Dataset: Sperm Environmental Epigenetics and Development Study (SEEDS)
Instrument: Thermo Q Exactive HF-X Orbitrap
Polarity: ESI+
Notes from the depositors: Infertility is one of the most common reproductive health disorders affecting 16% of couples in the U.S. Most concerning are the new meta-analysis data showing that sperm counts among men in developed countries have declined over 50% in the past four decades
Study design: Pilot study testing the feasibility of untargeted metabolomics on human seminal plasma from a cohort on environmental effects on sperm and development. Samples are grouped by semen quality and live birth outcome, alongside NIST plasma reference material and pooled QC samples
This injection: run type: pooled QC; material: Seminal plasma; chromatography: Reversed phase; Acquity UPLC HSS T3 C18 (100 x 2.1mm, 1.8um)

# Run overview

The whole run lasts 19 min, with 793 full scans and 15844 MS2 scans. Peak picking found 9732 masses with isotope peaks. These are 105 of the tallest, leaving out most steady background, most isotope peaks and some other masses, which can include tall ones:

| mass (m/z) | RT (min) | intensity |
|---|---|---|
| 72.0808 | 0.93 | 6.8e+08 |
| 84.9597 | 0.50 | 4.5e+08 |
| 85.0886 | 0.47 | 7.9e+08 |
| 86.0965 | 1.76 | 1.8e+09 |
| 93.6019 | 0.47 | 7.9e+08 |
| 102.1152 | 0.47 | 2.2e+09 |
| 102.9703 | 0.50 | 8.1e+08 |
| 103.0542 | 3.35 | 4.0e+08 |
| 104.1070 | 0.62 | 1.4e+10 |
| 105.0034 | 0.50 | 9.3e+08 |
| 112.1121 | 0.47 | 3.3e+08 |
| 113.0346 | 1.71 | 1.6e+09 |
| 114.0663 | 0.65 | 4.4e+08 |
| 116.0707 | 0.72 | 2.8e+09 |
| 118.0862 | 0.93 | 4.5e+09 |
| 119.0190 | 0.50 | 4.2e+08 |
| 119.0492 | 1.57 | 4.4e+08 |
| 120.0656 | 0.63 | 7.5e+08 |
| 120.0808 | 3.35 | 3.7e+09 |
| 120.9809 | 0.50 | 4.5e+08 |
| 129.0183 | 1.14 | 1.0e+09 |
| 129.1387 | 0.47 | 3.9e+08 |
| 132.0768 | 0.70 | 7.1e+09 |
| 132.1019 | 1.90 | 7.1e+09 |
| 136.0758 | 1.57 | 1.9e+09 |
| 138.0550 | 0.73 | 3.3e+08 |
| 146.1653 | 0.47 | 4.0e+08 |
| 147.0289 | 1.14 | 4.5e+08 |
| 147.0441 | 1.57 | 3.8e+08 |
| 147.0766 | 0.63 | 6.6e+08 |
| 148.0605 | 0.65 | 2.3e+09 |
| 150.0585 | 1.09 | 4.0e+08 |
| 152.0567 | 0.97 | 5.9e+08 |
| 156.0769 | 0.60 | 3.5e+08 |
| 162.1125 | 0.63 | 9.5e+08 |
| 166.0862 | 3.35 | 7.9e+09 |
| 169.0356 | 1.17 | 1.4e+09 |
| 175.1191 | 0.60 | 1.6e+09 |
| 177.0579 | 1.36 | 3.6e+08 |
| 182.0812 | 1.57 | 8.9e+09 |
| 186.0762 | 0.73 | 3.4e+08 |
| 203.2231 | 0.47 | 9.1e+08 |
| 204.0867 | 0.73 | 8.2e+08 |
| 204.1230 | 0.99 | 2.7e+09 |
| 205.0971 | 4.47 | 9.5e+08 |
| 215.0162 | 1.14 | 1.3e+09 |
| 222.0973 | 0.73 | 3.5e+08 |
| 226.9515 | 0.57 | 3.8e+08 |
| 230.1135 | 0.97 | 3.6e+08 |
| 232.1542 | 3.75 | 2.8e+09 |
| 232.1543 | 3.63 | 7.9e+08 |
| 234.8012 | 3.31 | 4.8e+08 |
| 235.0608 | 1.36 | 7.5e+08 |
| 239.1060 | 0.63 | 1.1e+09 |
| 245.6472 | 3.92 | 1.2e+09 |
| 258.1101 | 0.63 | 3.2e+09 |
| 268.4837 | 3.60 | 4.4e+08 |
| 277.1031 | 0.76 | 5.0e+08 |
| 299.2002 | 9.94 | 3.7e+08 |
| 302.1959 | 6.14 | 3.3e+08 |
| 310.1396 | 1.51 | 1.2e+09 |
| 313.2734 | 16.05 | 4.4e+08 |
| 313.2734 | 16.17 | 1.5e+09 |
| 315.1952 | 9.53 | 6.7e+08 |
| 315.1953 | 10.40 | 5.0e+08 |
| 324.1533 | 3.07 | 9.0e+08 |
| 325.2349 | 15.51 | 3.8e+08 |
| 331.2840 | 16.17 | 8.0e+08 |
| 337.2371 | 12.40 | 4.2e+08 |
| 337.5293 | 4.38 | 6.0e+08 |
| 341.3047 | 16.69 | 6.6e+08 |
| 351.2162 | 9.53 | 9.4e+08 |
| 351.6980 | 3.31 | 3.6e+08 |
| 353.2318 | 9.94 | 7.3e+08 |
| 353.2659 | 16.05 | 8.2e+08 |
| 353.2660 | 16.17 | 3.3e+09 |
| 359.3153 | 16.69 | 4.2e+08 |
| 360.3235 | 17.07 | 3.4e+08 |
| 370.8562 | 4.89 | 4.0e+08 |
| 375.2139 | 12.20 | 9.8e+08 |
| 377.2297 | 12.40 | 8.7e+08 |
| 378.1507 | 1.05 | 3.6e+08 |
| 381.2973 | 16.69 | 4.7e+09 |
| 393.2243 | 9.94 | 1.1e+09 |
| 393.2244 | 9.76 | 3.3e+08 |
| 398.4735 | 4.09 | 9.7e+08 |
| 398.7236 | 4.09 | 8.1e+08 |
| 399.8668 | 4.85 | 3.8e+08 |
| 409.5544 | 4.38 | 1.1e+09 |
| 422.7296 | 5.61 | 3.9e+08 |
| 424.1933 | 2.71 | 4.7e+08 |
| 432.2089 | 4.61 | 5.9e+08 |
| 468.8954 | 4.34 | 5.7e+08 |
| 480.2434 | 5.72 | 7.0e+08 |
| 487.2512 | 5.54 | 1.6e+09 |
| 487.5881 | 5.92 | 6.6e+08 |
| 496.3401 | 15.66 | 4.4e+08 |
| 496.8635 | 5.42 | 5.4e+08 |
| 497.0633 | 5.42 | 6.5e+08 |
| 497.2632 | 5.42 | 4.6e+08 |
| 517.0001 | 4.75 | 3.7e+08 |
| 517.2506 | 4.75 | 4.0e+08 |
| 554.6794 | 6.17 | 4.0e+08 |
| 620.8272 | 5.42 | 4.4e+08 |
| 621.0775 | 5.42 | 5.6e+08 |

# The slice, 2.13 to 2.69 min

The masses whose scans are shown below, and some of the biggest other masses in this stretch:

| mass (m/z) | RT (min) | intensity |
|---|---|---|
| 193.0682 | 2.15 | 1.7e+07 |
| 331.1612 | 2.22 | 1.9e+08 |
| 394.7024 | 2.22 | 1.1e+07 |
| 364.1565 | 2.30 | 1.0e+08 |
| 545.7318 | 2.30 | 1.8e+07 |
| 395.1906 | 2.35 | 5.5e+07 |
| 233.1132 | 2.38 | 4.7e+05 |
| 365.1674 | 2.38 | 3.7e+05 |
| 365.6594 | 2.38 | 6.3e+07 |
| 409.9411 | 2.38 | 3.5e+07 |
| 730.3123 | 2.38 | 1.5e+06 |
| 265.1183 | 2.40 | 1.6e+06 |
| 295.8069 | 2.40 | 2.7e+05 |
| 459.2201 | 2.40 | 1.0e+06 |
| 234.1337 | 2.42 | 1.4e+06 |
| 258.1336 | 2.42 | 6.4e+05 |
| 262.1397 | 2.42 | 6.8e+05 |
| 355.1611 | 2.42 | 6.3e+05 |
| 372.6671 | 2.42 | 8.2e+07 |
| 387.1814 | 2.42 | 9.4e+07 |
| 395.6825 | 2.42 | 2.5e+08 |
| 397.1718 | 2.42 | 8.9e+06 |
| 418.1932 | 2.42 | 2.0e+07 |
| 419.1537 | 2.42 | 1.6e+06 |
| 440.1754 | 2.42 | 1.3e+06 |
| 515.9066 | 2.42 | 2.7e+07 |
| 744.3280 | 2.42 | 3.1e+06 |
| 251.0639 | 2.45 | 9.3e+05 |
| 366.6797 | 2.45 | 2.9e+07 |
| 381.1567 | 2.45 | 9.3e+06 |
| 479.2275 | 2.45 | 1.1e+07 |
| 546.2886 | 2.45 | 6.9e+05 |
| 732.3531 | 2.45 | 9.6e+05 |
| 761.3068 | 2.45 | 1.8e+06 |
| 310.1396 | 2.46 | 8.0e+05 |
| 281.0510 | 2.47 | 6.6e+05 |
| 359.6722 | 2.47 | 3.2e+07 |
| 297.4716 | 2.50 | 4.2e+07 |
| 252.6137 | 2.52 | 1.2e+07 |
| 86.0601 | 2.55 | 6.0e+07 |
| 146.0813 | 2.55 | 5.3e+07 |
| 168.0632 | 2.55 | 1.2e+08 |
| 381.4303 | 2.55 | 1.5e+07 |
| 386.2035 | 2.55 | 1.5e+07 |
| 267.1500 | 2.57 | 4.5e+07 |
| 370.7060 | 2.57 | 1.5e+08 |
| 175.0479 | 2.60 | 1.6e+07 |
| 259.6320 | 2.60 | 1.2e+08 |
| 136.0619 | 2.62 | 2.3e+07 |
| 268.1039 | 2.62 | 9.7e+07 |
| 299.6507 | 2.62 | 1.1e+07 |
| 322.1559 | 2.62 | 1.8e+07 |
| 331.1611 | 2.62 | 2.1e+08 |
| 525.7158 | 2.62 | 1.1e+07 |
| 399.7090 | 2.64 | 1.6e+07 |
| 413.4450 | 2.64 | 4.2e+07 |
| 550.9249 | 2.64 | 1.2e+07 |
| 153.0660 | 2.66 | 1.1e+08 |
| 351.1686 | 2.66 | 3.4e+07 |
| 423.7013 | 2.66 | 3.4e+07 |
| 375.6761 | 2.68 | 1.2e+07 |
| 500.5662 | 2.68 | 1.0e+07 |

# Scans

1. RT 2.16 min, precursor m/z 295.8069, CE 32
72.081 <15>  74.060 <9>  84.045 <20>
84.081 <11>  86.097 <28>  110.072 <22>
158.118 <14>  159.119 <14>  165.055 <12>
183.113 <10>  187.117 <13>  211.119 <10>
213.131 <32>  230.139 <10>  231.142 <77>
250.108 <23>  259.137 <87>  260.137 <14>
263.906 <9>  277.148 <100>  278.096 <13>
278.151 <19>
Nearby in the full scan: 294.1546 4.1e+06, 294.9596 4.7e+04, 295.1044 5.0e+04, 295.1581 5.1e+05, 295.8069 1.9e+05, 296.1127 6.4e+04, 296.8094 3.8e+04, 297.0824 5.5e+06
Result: By mass alone: 86.097 C5H12N+, 84.081 C5H10N+, 84.045 C4H6NO+, 74.060 C3H8NO+, 72.081 C4H10N+. Often a marker: 86.097 (leucine or isoleucine immonium), 84.045 (glutamate or glutamine fragment); isomers are possible. Formula: undetermined. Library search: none. The spectrum may be mixed.

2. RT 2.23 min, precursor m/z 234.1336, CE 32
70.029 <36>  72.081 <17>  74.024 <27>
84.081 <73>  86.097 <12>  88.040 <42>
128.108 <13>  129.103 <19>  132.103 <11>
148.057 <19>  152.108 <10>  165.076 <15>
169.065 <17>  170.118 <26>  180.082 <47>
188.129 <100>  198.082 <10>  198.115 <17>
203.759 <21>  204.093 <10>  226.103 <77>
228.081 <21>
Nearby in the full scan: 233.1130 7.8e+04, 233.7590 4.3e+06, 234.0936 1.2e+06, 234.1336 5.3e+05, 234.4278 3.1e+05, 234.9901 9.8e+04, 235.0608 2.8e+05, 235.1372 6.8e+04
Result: Ion C10H20NO5+, likely [M+H]+ of C10H19NO5; structure open. Likely class: Carboxylic acids and derivatives.
Fragment ions: 188.129 C9H18NO3+ (loss of CH2O2) | 170.118 C9H16NO2+ (loss of CH2O2 + H2O) | 165.076 C6H13O5+ (loss of C4H7N) | 152.108 C9H14NO+ | 128.108 C7H14NO+ | 88.040 C3H6NO2+ | 86.097 C5H12N+ | 84.081 C5H10N+ | 74.024 C2H4NO2+ | 72.081 C4H10N+ | 70.029 C3H4NO+

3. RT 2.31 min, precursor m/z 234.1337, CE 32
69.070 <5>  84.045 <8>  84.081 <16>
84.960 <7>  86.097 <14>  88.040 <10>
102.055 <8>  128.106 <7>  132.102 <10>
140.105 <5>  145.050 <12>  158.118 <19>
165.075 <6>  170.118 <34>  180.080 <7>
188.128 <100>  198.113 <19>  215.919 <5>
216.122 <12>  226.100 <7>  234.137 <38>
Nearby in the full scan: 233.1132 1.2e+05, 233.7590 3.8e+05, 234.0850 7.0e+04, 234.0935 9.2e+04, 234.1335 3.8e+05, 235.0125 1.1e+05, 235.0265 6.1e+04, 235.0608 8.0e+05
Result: Ion C10H20NO5+, likely [M+H]+ of C10H19NO5; structure open. Likely class: Carboxylic acids and derivatives.
Fragment ions: 198.113 C10H16NO3+ (loss of 2 H2O) | 188.128 C9H18NO3+ (loss of CH2O2) | 170.118 C9H16NO2+ (loss of CH2O2 + H2O) | 165.075 C6H13O5+ (loss of C4H7N) | 158.118 C8H16NO2+ (loss of C2H4O3) | 145.050 C6H9O4+ (loss of C4H11NO) | 132.102 C6H14NO2+ | 128.106 C7H14NO+ | 102.055 C4H8NO2+ | 88.040 C3H6NO2+ | 86.097 C5H12N+ | 84.081 C5H10N+ | 84.045 C4H6NO+ | 69.070 C5H9+
Possible structures for C10H19NO5 [M+H]+ (probability): CC(C)CC(NC(C(=O)O)C(C)O)C(=O)O (0.15) | other (0.85)

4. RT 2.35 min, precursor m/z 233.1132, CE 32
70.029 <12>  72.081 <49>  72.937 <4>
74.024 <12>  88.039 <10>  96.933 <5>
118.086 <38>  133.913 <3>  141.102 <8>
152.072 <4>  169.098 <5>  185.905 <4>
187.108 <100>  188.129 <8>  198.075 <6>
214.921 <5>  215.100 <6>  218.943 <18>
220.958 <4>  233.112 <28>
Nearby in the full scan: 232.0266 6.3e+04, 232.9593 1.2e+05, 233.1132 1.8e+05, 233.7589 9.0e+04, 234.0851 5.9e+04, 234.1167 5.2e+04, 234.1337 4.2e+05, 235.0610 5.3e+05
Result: [M+H]+ of C9H16N2O5. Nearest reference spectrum Aspartyl-Valine, CC(C)C(NC(=O)C(N)CC(=O)O)C(=O)O; the fit is partial, so an isomer is as likely. Belongs to Carboxylic acids and derivatives.
Fragment ions: 233.112 C9H17N2O5+ precursor | 187.108 C8H15N2O3+ (loss of CH2O2) | 141.102 C7H13N2O+ (loss of C2H4O4) | 118.086 C5H12NO2+ | 74.024 C2H4NO2+ | 72.081 C4H10N+ | 70.029 C3H4NO+

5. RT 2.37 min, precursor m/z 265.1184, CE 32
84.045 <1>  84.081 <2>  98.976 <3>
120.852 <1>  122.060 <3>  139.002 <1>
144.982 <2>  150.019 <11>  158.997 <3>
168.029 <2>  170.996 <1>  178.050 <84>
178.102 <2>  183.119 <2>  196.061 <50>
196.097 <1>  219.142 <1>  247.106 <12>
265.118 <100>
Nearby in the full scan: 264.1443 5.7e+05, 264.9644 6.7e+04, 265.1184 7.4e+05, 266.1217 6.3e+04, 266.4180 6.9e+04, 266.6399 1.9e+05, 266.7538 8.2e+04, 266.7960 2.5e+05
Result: Ion C13H17N2O4+, likely [M+H]+ of C13H16N2O4; structure open.
Fragment ions: 265.118 C13H17N2O4+ precursor | 196.061 C9H10NO4+ (loss of C4H7N) | 178.050 C9H8NO3+ (loss of C4H9NO) | 150.019 C7H4NO3+

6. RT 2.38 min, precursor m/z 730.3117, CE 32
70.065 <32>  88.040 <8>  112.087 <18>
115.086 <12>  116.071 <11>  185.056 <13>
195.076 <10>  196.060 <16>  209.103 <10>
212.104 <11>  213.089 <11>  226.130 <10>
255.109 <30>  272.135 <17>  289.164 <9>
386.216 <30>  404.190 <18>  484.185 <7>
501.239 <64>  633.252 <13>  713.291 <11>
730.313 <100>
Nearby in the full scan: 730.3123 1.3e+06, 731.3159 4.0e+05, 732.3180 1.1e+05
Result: Ion C27H44N11O13+, likely [M+H]+ of C27H43N11O13; structure open. Likely class: Peptidomimetics.
Fragment ions: 730.313 C27H44N11O13+ precursor | 633.252 C26H35N9O10+• | 484.185 C12H26N11O10+ | 272.135 C10H18N5O4+ | 226.130 C9H16N5O2+ | 213.089 C10H9N6+ | 212.104 C9H14N3O3+ | 196.060 C9H10NO4+ | 195.076 C9H11N2O3+ | 185.056 C7H9N2O4+ | 116.071 C5H10NO2+ | 115.086 C5H11N2O+ | 112.087 C5H10N3+ | 88.040 C3H6NO2+ | 70.065 C4H8N+
Possible structures for C27H43N11O13 [M+H]+ (probability): N=C(N)NCCCC(NC(=O)C(CC(=O)O)NC(=O)C(CC(=O)O)NC(=O)C(N)CC(N)=O)C(=O)NC(CC(N)=O)C(=O)N1CCCC1C(=O)O (in silico) (0.11) | other (0.89)

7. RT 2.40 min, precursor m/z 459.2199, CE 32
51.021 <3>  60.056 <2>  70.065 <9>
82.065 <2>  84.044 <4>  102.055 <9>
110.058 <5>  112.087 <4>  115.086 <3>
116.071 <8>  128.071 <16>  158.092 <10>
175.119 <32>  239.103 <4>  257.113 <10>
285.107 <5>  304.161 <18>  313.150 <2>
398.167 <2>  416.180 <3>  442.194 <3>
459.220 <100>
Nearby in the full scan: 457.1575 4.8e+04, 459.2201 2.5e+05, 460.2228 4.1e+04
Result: Ion C18H31N6O8+, likely [M+H]+ of C18H30N6O8; structure open.
Fragment ions: 459.220 C18H31N6O8+ precursor | 442.194 C18H28N5O8+ (loss of NH3) | 398.167 C16H24N5O7+ (loss of C2H7NO) | 313.150 C13H21N4O5+ | 304.161 C11H22N5O5+ | 257.113 C11H17N2O5+ | 239.103 C11H15N2O4+ | 175.119 C6H15N4O2+ | 158.092 C6H12N3O2+ | 128.071 C6H10NO2+ | 116.071 C5H10NO2+ | 115.086 C5H11N2O+ | 112.087 C5H10N3+ | 110.058 C4H6N4+• | 102.055 C4H8NO2+ | 84.044 C4H6NO+ | 82.065 C5H8N+ | 70.065 C4H8N+

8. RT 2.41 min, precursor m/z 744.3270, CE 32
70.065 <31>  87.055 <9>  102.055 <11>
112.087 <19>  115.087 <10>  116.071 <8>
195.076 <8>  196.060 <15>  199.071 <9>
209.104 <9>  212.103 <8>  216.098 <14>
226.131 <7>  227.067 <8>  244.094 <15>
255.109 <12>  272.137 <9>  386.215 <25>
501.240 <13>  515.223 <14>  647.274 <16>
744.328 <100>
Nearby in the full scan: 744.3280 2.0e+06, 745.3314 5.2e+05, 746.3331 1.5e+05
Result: Ion C28H46N11O13+, likely [M+H]+ of C28H45N11O13; structure open. Likely class: Polypeptides.
Fragment ions: 744.328 C28H46N11O13+ precursor | 647.274 C23H39N10O12+ (loss of C5H7NO) | 272.137 C11H14N9+ | 226.131 C9H16N5O2+ | 216.098 C8H14N3O4+ | 212.103 C9H14N3O3+ | 209.104 C9H13N4O2+ | 199.071 C8H11N2O4+ | 196.060 C9H10NO4+ | 195.076 C9H11N2O3+ | 116.071 C5H10NO2+ | 115.087 C5H11N2O+ | 112.087 C5H10N3+ | 102.055 C4H8NO2+ | 87.055 C3H7N2O+ | 70.065 C4H8N+
Possible structures for C28H45N11O13 [M+H]+ (probability): N=C(N)NCCCC(NC(=O)C(CC(=O)O)NC(=O)C(CCC(=O)O)NC(=O)C(N)CC(N)=O)C(=O)NC(CC(N)=O)C(=O)N1CCCC1C(=O)O (in silico) (0.13) | other (0.87)

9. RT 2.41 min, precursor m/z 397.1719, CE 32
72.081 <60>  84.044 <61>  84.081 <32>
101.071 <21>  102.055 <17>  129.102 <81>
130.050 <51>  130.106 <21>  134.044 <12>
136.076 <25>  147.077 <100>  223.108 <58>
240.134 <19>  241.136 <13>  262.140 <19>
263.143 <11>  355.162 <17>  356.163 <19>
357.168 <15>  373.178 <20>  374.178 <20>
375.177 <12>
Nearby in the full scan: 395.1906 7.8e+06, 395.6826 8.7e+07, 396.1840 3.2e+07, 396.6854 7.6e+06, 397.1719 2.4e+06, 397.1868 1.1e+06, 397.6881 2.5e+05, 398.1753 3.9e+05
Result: [M+H]+ of C17H24N4O7; a weak lead is Ser-Tyr-Gln, NC(=O)CCC(NC(=O)C(Cc1ccc(O)cc1)NC(=O)C(N)CO)C(=O)O or something close to it. The spectrum may be mixed.
Fragment ions: 355.162 C15H23N4O6+ (loss of C2H2O) | 262.140 C10H20N3O5+ | 240.134 C11H18N3O3+ | 223.108 C11H15N2O3+ | 147.077 C5H11N2O3+ | 136.076 C8H10NO+ | 134.044 C4H8NO4+ | 130.050 C5H8NO3+ | 129.102 C6H13N2O+ | 102.055 C4H8NO2+ | 101.071 C4H9N2O+ | 84.081 C5H10N+ | 84.044 C4H6NO+ | 72.081 C4H10N+

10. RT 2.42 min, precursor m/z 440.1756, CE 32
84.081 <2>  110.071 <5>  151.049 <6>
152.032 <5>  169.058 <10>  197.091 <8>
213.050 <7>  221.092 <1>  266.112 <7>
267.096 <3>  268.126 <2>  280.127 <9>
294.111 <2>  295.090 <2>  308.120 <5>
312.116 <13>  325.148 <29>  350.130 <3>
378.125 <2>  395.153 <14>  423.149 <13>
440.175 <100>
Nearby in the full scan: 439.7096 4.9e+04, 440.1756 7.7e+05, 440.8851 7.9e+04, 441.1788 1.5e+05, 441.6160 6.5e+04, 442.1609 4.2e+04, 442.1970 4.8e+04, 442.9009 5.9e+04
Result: Ion C16H27N5NaO8+, likely [M+Na]+ of C16H27N5O8; structure open.
Fragment ions: 440.175 C16H27N5NaO8+ precursor | 423.149 C16H24N4NaO8+ (loss of NH3) | 395.153 C15H24N4NaO7+ (loss of CH3NO) | 350.130 C11H20N5O8+ (loss of C5H7Na) | 325.148 C12H22N4NaO5+ | 312.116 C8H18N5O8+ | 308.120 C9H18N5O7+ | 280.127 C11H19N3NaO4+ | 268.126 C7H18N5O6+ | 267.096 C10H16N2NaO5+ | 266.112 C10H17N3NaO4+ | 221.092 C11H13N2O3+ | 213.050 C6H7N5O4+• | 197.091 C7H11N5O2+• | 169.058 C5H10N2NaO3+ | 152.032 C5H7NNaO3+ | 151.049 C5H8N2NaO2+ | 110.071 C5H8N3+ | 84.081 C5H10N+

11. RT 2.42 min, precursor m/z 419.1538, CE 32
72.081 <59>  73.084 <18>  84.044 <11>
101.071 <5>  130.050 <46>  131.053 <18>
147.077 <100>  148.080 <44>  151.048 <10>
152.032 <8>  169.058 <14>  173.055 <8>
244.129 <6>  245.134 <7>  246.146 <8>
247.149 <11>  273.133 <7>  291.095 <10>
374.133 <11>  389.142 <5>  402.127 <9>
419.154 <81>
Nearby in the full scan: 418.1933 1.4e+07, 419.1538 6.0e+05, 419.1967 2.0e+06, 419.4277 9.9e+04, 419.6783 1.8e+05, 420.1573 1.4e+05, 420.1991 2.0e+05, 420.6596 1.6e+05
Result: Elutes with scan 9, and together they fit one molecule, C17H24N4O7, as [M+H]+ there and [M+Na]+ here. The ion is then C17H24N4NaO7+.
Fragment ions: 419.154 C17H24N4NaO7+ precursor | 402.127 C17H21N3NaO7+ (loss of NH3) | 389.142 C16H22N4NaO6+ (loss of CH2O) | 374.133 C16H21N3NaO6+ (loss of CH3NO) | 246.146 C10H20N3O4+ | 244.129 C10H18N3O4+ | 173.055 C6H9N2O4+ | 169.058 C5H10N2NaO3+ | 152.032 C5H7NNaO3+ | 151.048 C5H8N2NaO2+ | 147.077 C5H11N2O3+ | 130.050 C5H8NO3+ | 101.071 C4H9N2O+ | 84.044 C4H6NO+ | 72.081 C4H10N+

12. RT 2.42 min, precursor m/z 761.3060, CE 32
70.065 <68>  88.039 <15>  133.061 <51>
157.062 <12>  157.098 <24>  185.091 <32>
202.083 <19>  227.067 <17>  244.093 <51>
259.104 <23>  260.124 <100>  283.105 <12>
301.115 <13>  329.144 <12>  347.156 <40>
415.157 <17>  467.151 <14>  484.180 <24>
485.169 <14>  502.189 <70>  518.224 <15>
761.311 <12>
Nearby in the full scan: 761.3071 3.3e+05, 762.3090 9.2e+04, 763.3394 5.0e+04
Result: Ion C28H45N10O15+, likely [M+H]+ of C28H44N10O15; structure open. Likely class: Polypeptides.
Fragment ions: 761.311 C28H45N10O15+ precursor | 484.180 C18H26N7O9+ | 301.115 C11H17N4O6+ | 260.124 C10H18N3O5+ | 244.093 C9H14N3O5+ | 227.067 C9H11N2O5+ | 185.091 C8H13N2O3+ | 133.061 C4H9N2O3+ | 88.039 C3H6NO2+ | 70.065 C4H8N+
Possible structures for C28H44N10O15 [M+H]+ (probability): NC(=O)CCC(NC(=O)C(N)CC(=O)O)C(=O)NCC(=O)NC(CC(N)=O)C(=O)NC(CO)C(=O)N1CCCC1C(=O)NC(CO)C(=O)NCC(=O)O (in silico) (0.11) | other (0.89)

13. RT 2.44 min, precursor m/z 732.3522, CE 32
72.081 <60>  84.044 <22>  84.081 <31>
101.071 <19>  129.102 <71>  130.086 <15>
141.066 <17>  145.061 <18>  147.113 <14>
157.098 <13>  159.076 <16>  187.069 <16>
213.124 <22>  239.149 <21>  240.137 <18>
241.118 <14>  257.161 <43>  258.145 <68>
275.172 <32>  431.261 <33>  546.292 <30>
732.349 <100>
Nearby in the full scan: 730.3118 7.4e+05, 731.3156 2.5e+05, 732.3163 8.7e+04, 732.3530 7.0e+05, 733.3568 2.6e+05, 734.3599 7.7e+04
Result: Ion C29H50N9O13+, likely [M+H]+ of C29H49N9O13; structure open.
Fragment ions: 732.349 C29H50N9O13+ precursor | 275.172 C11H23N4O4+ | 258.145 C11H20N3O4+ | 257.161 C11H21N4O3+ | 241.118 C11H17N2O4+ | 240.137 C14H16N4+• | 213.124 C10H17N2O3+ | 159.076 C6H11N2O3+ | 157.098 C7H13N2O2+ | 147.113 C6H15N2O2+ | 145.061 C5H9N2O3+ | 141.066 C6H9N2O2+ | 130.086 C6H12NO2+ | 129.102 C6H13N2O+ | 101.071 C4H9N2O+ | 84.081 C5H10N+ | 84.044 C4H6NO+ | 72.081 C4H10N+

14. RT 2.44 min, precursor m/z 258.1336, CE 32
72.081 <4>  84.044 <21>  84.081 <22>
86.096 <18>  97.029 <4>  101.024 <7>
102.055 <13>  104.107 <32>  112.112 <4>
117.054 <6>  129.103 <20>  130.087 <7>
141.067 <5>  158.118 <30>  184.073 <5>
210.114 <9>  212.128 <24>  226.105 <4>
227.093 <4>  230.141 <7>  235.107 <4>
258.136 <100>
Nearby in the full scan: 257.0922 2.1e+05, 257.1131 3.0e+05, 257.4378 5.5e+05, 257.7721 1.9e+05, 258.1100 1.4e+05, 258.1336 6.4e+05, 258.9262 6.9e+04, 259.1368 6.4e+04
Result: Precursor loses CH2O2 to 212.128. Formula candidates: C12H20NO5+ 0.92. The first would be C12H19NO5 as [M+H]+. Under C12H20NO5+: assigned product ions: 212.128 C11H18NO3+, 158.118 C8H16NO2+, 130.087 C6H12NO2+, 117.054 C5H9O3+, 112.112 C7H14N+, 104.107 C5H14NO+, 102.055 C4H8NO2+, 101.024 C4H5O3+, 97.029 C5H5O2+, 86.096 C5H12N+, 84.081 C5H10N+, 84.044 C4H6NO+, 72.081 C4H10N+. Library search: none. The spectrum may be mixed.

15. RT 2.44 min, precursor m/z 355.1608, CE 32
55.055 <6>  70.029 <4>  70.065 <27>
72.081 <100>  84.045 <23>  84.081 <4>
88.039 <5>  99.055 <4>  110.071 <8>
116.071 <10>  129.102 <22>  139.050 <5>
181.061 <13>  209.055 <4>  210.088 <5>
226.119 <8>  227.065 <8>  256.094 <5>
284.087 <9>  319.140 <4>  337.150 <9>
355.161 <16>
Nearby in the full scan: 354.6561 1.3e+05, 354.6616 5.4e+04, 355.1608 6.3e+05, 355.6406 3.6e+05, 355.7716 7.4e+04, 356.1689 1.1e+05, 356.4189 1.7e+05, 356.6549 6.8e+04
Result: Ion C15H23N4O6+, likely [M+H]+ of C15H22N4O6; structure open.
Fragment ions: 355.161 C15H23N4O6+ precursor | 337.150 C15H21N4O5+ (loss of H2O) | 284.087 C11H14N3O6+ (loss of C4H9N) | 256.094 C10H14N3O5+ (loss of C5H9NO) | 226.119 C10H16N3O3+ | 210.088 C9H12N3O3+ | 181.061 C8H9N2O3+ | 139.050 C6H7N2O2+ | 129.102 C6H13N2O+ | 116.071 C5H10NO2+ | 110.071 C5H8N3+ | 88.039 C3H6NO2+ | 84.081 C5H10N+ | 84.045 C4H6NO+ | 72.081 C4H10N+ | 70.065 C4H8N+ | 55.055 C4H7+

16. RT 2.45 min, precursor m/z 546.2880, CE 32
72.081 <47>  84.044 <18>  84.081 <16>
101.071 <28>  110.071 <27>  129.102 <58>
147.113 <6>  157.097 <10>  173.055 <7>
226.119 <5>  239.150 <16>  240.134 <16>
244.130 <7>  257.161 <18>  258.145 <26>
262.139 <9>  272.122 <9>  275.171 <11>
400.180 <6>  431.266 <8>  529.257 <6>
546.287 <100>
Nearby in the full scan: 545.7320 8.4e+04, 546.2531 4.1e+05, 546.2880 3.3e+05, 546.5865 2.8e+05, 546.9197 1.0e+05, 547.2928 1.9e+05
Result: By mass alone: 173.055 C6H9N2O4+, 157.097 C7H13N2O2+, 147.113 C6H15N2O2+, 129.102 C6H13N2O+, 110.071 C5H8N3+, 101.071 C4H9N2O+, 84.081 C5H10N+, 84.044 C4H6NO+, 72.081 C4H10N+. Often a marker: 110.071 (histidine immonium), 84.081 (lysine or pipecolate immonium), 84.044 (glutamate or glutamine fragment); isomers are possible. Formula: undetermined. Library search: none. The spectrum may be mixed.

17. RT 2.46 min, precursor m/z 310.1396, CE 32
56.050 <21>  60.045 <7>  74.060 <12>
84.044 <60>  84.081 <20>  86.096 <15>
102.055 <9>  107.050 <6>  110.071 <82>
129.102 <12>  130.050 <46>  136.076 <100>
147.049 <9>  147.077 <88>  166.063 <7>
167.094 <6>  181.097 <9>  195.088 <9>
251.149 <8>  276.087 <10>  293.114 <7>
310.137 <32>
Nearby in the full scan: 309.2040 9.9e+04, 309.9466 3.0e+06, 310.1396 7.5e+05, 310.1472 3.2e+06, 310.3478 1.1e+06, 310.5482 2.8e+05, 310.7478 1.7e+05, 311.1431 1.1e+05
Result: [M+H]+ of C14H19N3O5; a weak lead is tyrosylglutamine, NC(=O)CCC(NC(=O)C(N)Cc1ccc(O)cc1)C(=O)O or something close to it. Likely class: Carboxylic acids and derivatives. The spectrum may be mixed.
Fragment ions: 310.137 C14H20N3O5+ precursor | 293.114 C14H17N2O5+ (loss of NH3) | 181.097 C9H13N2O2+ | 147.077 C5H11N2O3+ | 136.076 C8H10NO+ | 130.050 C5H8NO3+ | 129.102 C6H13N2O+ | 110.071 C5H8N3+ | 107.050 C7H7O+ | 102.055 C4H8NO2+ | 86.096 C5H12N+ | 84.081 C5H10N+ | 84.044 C4H6NO+ | 74.060 C3H8NO+ | 60.045 C2H6NO+ | 56.050 C3H6N+

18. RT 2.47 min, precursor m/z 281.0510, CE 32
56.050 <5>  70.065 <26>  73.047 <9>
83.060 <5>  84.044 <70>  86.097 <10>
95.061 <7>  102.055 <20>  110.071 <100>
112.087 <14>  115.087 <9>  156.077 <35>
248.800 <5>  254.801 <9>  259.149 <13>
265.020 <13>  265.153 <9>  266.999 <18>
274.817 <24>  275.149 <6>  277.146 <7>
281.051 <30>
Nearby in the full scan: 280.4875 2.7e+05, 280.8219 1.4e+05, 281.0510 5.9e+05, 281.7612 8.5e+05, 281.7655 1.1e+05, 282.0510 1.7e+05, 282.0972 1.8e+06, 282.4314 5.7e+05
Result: Reads as siloxane background ion. This scan alone may not settle the call. The spectrum may be mixed.

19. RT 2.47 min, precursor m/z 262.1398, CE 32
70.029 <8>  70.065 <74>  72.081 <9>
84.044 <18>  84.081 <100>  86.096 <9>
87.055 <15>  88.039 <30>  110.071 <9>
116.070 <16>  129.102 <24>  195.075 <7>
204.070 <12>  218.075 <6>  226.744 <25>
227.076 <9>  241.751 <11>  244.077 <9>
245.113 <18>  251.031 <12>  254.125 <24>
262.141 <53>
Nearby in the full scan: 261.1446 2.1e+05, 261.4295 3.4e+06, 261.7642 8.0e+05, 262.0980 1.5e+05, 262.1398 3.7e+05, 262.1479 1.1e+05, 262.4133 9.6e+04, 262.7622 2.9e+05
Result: Ion C10H20N3O5+, likely [M+H]+ of C10H19N3O5; structure open. Likely class: Carboxylic acids and derivatives.
Fragment ions: 262.141 C10H20N3O5+ precursor | 245.113 C10H17N2O5+ (loss of NH3) | 129.102 C6H13N2O+ | 116.070 C5H10NO2+ | 110.071 C5H8N3+ | 88.039 C3H6NO2+ | 87.055 C3H7N2O+ | 86.096 C5H12N+ | 84.081 C5H10N+ | 84.044 C4H6NO+ | 72.081 C4H10N+ | 70.065 C4H8N+ | 70.029 C3H4NO+
Possible structures for C10H19N3O5 [M+H]+ (probability): H-Lys-Asp-OH, NCCCCC(N)C(=O)NC(CC(=O)O)C(=O)O (0.10) | other (0.90)

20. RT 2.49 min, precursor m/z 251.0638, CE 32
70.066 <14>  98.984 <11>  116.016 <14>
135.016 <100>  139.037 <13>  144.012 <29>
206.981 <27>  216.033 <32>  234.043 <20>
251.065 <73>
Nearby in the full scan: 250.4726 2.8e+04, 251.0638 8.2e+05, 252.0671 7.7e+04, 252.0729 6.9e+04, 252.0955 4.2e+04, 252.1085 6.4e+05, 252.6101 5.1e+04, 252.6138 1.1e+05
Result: [M+Na]+ of C9H12N2O5; a weak lead is deoxyuridine, O=c1ccn(C2CC(O)C(CO)O2)c(=O)[nH]1 or something close to it.
Fragment ions: 251.065 C9H12N2NaO5+ precursor | 139.037 C5H8NaO3+ | 135.016 C4H4N2NaO2+ | 70.066 C4H8N+
Possible structures for C9H12N2O5 [M+Na]+ (probability): deoxyuridine, O=c1ccn(C2CC(O)C(CO)O2)c(=O)[nH]1 (0.22) | CC1OC(n2ccc(=O)[nH]c2=O)C(O)C1O (0.04) | other (0.74)

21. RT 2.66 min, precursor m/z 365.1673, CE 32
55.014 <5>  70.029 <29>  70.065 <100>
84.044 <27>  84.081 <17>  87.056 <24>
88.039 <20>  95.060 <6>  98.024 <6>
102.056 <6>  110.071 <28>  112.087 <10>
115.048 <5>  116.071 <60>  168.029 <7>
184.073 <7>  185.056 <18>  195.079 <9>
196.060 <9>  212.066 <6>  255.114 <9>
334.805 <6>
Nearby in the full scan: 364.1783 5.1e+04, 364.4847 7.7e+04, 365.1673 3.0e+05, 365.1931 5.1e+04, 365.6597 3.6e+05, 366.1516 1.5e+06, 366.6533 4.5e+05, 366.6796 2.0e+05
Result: By mass alone: 116.071 C5H10NO2+, 112.087 C5H10N3+, 110.071 C5H8N3+, 98.024 C4H4NO2+, 95.060 C5H7N2+, 88.039 C3H6NO2+, 87.056 C3H7N2O+, 84.081 C5H10N+, 84.044 C4H6NO+, 70.065 C4H8N+, 70.029 C3H4NO+. Often a marker: 110.071 (histidine immonium), 84.081 (lysine or pipecolate immonium), 84.044 (glutamate or glutamine fragment); isomers are possible. Formula: undetermined. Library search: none. The spectrum may be mixed.

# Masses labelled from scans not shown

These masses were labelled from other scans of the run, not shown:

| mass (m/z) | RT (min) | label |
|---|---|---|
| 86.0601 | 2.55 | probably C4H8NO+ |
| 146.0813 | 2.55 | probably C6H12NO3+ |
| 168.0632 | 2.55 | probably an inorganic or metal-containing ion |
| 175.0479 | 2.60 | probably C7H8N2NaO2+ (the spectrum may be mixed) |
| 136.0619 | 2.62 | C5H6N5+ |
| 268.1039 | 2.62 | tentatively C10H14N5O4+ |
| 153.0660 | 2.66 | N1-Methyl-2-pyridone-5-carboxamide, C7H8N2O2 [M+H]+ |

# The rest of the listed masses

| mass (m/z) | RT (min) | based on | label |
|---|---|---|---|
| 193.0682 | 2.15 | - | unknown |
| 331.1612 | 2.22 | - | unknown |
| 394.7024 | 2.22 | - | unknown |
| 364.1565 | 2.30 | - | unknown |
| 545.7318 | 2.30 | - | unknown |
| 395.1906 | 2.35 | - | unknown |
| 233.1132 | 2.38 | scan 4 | tentatively Aspartyl-Valine or an isomer, C9H16N2O5 [M+H]+ |
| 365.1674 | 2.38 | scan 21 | unknown |
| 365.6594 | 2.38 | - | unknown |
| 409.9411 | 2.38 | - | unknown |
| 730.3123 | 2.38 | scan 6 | probably C27H43N11O13 [M+H]+ |
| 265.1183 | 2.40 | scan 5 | probably C13H16N2O4 [M+H]+ |
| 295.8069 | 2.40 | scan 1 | unknown |
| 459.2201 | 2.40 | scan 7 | probably C18H30N6O8 [M+H]+ |
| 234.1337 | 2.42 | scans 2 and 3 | probably C10H19NO5 [M+H]+ |
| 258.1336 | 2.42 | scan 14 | unknown |
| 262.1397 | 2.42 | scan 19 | probably C10H19N3O5 [M+H]+ |
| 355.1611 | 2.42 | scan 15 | probably C15H22N4O6 [M+H]+ |
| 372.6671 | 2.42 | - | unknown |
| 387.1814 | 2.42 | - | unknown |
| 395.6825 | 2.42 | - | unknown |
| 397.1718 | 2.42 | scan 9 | tentatively Ser-Tyr-Gln or an isomer, C17H24N4O7 [M+H]+ (the spectrum may be mixed) |
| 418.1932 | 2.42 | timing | probably [M+H]+ of the molecule that gives 440.1754 (C16H27N5O8) |
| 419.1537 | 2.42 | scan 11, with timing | probably [M+Na]+ of the molecule that gives 397.1718 (tentatively Ser-Tyr-Gln or an isomer) |
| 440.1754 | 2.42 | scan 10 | probably C16H27N5O8 [M+Na]+ |
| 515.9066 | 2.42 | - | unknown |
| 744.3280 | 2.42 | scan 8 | probably C28H45N11O13 [M+H]+ |
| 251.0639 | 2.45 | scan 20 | tentatively deoxyuridine or an isomer, C9H12N2O5 [M+Na]+ |
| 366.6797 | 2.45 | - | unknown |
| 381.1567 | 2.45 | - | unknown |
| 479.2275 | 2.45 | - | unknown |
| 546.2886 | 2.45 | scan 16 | unknown |
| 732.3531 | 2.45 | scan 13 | probably C29H49N9O13 [M+H]+ |
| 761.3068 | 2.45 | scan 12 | probably C28H44N10O15 [M+H]+ |
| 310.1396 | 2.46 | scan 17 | tentatively tyrosylglutamine or an isomer, C14H19N3O5 [M+H]+ (the spectrum may be mixed) |
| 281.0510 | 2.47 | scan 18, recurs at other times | probably a siloxane background ion (perhaps background, or a peak's tail) |
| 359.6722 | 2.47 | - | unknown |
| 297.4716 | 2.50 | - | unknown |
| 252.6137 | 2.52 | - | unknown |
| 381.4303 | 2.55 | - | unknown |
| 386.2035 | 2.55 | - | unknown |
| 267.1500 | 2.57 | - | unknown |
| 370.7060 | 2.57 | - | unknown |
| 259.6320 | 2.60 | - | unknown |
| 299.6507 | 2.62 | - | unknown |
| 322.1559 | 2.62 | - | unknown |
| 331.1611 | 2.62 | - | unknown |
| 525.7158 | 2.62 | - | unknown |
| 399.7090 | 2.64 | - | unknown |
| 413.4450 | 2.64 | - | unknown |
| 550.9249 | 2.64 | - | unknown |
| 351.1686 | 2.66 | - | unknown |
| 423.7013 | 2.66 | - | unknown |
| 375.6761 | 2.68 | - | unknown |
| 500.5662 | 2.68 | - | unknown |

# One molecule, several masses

- At 2.42 min, 2 masses probably come from one molecule, tentatively Ser-Tyr-Gln or an isomer (C17H24N4O7): 397.1718 [M+H]+ and 419.1537 [M+Na]+.
- At 2.42 min, 2 masses probably come from one molecule, C16H27N5O8: 440.1754 [M+Na]+ and 418.1932 [M+H]+.